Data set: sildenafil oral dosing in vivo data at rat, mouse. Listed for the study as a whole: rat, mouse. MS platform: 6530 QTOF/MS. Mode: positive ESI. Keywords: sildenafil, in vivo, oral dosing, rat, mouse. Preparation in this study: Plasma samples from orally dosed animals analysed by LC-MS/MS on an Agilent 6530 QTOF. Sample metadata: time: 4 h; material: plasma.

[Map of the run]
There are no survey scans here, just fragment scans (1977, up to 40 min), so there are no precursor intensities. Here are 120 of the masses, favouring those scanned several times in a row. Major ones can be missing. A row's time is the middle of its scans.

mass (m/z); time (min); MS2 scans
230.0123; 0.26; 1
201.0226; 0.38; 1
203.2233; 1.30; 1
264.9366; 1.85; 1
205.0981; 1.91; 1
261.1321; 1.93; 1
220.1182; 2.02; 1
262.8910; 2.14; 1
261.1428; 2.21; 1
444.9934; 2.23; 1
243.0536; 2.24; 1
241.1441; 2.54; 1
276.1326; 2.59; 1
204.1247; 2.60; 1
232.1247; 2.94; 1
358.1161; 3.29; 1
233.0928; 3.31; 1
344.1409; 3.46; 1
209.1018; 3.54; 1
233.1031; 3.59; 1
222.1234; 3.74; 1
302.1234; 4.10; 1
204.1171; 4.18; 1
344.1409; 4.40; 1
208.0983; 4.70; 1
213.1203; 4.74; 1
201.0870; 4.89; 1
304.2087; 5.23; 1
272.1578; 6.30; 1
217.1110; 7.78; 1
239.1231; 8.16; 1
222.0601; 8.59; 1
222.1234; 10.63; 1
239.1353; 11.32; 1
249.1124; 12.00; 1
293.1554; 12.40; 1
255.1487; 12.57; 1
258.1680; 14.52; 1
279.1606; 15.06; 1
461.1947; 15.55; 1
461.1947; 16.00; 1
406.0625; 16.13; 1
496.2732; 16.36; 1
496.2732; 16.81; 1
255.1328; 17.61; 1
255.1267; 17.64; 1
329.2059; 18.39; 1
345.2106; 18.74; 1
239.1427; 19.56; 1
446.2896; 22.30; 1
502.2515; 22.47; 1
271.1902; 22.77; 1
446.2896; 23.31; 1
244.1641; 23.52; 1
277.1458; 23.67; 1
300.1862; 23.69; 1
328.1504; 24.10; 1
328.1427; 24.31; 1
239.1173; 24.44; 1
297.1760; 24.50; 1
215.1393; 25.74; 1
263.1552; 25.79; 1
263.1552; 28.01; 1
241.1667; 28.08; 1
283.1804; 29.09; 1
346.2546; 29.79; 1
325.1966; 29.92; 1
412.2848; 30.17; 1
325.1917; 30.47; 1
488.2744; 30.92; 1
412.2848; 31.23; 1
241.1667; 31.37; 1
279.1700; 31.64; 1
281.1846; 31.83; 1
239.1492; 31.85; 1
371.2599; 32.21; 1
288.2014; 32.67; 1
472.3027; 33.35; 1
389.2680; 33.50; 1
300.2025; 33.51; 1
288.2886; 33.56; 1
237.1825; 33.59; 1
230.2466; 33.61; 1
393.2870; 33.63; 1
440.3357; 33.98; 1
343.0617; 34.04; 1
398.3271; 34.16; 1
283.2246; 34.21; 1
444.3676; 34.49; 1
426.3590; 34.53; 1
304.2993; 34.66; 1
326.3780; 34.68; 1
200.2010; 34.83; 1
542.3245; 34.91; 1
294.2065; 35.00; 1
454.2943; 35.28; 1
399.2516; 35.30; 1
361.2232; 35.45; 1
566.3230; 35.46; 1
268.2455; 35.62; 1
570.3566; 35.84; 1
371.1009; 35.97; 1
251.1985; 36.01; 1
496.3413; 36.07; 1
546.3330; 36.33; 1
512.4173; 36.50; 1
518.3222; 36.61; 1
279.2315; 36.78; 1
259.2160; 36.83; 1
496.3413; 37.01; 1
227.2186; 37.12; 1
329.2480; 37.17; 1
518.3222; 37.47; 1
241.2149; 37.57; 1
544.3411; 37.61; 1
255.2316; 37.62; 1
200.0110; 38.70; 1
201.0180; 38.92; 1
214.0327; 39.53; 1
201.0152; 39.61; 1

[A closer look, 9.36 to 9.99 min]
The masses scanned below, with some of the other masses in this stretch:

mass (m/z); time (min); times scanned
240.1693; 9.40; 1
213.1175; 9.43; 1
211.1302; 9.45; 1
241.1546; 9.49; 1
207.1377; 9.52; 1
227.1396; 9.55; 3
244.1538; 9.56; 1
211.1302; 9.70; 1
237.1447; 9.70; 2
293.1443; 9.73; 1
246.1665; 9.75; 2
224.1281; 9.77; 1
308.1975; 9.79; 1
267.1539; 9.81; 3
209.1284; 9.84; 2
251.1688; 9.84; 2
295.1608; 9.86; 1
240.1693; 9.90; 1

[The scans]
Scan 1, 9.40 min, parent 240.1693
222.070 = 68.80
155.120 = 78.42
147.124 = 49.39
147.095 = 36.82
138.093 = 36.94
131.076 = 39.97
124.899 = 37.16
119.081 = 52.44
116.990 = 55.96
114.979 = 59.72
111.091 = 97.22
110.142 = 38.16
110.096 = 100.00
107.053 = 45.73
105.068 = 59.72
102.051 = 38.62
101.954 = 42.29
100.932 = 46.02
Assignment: By mass alone: 119.081 C4H11N2O2+, 110.096 C7H12N+.

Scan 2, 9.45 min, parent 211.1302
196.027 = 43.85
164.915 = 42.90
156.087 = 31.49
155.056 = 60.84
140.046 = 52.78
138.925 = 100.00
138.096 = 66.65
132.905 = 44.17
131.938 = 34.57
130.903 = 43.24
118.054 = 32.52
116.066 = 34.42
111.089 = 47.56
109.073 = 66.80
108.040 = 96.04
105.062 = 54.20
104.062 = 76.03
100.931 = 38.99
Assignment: No annotation.

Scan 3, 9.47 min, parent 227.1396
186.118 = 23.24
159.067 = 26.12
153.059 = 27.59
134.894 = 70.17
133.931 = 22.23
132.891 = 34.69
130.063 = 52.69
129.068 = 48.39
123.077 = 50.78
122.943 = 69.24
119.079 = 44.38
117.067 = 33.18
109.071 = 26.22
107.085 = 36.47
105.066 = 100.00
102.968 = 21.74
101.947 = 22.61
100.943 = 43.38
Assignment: Best ion formula, uncertain: C11H19N2O3+. Much of the strong signal is not assigned to this ion.

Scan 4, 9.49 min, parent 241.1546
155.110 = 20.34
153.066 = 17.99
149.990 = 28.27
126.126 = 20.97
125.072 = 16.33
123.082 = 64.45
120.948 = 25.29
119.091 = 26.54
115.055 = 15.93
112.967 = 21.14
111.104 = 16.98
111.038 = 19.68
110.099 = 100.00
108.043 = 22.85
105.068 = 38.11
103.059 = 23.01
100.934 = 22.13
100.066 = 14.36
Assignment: No annotation.

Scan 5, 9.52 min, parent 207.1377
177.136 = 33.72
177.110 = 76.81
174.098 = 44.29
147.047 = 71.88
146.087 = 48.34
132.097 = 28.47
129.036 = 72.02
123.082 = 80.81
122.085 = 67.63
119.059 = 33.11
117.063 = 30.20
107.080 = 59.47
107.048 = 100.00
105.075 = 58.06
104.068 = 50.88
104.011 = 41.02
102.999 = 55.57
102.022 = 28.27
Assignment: C13H19O2+; most likely C13H18O2 as [M+H]+. No structure assigned. Much of the strong signal is not assigned to this ion.

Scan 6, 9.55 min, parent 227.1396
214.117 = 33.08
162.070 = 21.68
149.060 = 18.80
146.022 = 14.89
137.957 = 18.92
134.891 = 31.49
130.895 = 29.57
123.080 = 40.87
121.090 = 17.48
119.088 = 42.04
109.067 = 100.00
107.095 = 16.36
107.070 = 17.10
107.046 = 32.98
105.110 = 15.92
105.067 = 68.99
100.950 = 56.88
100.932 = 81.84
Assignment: By mass alone: 107.070 C4H11O3+.

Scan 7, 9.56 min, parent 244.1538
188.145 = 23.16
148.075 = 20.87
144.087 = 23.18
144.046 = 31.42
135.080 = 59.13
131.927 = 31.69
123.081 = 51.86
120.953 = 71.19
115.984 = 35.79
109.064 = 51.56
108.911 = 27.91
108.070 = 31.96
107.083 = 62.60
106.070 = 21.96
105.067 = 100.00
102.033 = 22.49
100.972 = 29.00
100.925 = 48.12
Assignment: Best ion formula, uncertain: C12H22NO4+. Much of the strong signal is not assigned to this ion.

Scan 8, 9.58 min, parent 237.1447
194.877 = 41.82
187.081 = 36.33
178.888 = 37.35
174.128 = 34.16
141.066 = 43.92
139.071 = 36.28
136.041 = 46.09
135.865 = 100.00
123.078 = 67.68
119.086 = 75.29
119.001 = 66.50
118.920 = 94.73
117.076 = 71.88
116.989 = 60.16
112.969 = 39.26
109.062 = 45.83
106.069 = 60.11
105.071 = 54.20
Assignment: By mass alone: 105.071 C8H9+.

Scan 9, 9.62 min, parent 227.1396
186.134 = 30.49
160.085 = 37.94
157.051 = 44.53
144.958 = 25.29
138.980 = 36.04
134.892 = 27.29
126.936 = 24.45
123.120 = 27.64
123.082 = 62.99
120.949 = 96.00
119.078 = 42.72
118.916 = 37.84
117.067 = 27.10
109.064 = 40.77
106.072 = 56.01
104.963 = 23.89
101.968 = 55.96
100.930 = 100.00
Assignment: No confident match or formula.

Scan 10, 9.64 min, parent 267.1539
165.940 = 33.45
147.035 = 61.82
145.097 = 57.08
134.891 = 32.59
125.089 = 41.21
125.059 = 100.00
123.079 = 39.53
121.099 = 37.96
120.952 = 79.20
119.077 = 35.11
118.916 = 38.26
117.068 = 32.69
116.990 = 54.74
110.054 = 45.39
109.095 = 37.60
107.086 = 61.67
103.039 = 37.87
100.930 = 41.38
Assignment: By mass alone: 145.097 C6H13N2O2+, 107.086 C8H11+, 103.039 C4H7O3+.

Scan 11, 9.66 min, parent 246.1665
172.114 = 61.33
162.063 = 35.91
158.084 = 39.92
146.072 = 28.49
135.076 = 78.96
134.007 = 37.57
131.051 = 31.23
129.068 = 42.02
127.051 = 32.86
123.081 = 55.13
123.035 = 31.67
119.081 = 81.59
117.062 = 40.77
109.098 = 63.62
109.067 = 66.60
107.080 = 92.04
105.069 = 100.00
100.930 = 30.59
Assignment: No confident match or formula.

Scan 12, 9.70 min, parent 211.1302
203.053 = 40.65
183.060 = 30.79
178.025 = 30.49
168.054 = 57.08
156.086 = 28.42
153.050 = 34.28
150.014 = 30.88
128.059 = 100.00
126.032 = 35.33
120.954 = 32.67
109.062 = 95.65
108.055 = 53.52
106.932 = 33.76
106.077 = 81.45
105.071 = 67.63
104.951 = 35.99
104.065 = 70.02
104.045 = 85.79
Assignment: Unknown.

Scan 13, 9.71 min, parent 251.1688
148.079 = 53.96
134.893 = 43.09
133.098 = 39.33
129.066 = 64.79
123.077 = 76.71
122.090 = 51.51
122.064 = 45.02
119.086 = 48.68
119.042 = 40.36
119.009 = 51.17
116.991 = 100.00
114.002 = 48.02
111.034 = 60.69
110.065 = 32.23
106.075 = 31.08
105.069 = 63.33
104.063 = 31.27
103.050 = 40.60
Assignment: Unassigned.

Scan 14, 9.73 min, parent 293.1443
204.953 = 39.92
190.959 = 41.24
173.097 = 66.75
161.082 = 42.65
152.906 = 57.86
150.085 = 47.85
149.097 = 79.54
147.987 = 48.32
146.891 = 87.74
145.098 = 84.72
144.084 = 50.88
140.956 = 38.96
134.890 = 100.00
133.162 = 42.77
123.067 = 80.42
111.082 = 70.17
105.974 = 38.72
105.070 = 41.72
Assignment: By mass alone: 149.097 C10H13O+, 111.082 C7H11O+.

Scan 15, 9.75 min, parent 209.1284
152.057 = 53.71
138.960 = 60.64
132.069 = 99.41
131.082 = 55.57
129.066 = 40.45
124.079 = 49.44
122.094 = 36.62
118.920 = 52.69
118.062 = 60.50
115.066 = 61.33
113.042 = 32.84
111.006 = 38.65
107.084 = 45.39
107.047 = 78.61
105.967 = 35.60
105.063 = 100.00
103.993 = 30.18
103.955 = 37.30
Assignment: Best ion formula, uncertain: C11H17N2O2+. Much of the strong signal is not assigned to this ion.

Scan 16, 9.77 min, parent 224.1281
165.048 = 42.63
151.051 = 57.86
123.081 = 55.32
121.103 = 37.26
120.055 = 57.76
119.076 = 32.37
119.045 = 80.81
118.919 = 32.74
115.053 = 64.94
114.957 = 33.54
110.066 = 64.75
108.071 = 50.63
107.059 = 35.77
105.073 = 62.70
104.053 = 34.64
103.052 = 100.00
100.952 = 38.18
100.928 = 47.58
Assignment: Best ion formula, uncertain: C12H18NO3+. Much of the strong signal is not assigned to this ion.

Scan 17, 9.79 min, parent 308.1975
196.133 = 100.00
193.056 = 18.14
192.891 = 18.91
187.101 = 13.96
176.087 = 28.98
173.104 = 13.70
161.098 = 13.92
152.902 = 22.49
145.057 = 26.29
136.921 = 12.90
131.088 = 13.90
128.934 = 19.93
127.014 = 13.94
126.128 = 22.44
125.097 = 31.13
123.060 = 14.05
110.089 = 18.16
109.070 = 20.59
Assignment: Best ion formula, uncertain: C16H26N3O3+. Much of the strong signal is not assigned to this ion.

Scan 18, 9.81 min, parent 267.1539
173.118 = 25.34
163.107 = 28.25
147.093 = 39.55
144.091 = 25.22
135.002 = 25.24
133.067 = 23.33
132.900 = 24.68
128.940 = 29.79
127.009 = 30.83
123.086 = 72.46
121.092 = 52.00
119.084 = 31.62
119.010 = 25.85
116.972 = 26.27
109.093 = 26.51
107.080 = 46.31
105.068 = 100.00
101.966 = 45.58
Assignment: By mass alone: 163.107 C6H15N2O3+.

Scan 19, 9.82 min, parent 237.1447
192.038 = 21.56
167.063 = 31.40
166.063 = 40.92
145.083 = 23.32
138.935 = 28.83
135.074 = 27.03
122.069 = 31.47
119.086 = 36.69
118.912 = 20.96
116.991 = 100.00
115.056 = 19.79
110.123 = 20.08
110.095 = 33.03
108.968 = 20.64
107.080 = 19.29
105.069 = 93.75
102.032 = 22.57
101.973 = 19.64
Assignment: Unknown.

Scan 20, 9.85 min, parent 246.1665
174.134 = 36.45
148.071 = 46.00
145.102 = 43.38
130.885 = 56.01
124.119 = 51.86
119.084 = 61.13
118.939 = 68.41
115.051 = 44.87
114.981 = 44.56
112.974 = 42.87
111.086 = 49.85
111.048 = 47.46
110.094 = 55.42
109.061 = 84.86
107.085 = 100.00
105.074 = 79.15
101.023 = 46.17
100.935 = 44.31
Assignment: By mass alone: 174.134 C6H16N5O+.

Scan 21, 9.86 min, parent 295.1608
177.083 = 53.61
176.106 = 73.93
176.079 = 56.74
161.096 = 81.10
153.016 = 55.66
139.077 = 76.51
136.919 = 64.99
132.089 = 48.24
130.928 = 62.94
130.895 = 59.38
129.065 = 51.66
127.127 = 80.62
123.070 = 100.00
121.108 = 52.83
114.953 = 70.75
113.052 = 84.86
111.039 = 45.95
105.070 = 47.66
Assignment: No annotation.

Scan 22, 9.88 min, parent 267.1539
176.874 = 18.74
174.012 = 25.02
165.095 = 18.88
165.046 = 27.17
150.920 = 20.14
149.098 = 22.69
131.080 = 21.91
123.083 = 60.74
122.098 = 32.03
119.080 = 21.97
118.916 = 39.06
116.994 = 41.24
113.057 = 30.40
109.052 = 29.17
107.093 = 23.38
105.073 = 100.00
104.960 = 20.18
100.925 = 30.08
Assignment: By mass alone: 119.080 C4H11N2O2+.

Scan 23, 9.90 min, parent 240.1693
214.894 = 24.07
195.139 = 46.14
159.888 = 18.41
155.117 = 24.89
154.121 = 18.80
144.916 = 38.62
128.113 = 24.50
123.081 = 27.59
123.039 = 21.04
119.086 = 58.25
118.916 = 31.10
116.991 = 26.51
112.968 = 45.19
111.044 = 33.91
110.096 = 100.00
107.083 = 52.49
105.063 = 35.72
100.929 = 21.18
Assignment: By mass alone: 110.096 C7H12N+.

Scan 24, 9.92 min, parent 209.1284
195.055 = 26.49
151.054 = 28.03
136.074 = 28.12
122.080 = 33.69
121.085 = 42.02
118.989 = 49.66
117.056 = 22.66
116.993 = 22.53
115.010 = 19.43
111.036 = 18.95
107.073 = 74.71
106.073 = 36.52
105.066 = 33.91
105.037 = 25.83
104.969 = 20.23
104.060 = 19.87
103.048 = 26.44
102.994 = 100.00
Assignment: Best ion formula, uncertain: C11H17N2O2+. Much of the strong signal is not assigned to this ion.

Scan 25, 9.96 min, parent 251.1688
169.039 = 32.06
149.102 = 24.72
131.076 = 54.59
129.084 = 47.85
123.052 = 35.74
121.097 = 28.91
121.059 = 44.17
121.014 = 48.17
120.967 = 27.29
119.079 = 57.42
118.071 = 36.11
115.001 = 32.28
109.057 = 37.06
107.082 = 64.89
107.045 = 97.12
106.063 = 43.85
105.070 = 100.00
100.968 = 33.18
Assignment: Unknown.

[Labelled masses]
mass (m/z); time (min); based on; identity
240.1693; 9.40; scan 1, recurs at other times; no label (perhaps background, or a peak's tail)
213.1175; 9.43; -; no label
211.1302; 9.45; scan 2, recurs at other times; no label (perhaps background, or a peak's tail)
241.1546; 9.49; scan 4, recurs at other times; no label (perhaps background, or a peak's tail)
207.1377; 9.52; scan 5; probably C13H18O2 [M+H]+ (the spectrum may be mixed)
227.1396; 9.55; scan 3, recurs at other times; tentatively C11H19N2O3+ (the spectrum may be mixed) (perhaps background, or a peak's tail)
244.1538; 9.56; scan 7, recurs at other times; tentatively C12H22NO4+ (the spectrum may be mixed) (perhaps background, or a peak's tail)
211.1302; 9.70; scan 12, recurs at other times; no label (perhaps background, or a peak's tail)
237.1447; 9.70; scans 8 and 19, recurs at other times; no label (perhaps background, or a peak's tail)
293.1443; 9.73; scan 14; no label
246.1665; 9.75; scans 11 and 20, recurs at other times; no label (perhaps background, or a peak's tail)
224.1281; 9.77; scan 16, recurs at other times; tentatively C12H18NO3+ (the spectrum may be mixed) (perhaps background, or a peak's tail)
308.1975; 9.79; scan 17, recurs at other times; tentatively C16H26N3O3+ (the spectrum may be mixed) (perhaps background, or a peak's tail)
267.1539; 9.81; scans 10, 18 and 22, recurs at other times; no label (perhaps background, or a peak's tail)
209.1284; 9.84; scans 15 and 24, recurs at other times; tentatively C11H17N2O2+ (the spectrum may be mixed) (perhaps background, or a peak's tail)
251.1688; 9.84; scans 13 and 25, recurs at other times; no label (perhaps background, or a peak's tail)
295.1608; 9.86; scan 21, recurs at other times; no label (perhaps background, or a peak's tail)
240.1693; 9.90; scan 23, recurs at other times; no label (perhaps background, or a peak's tail)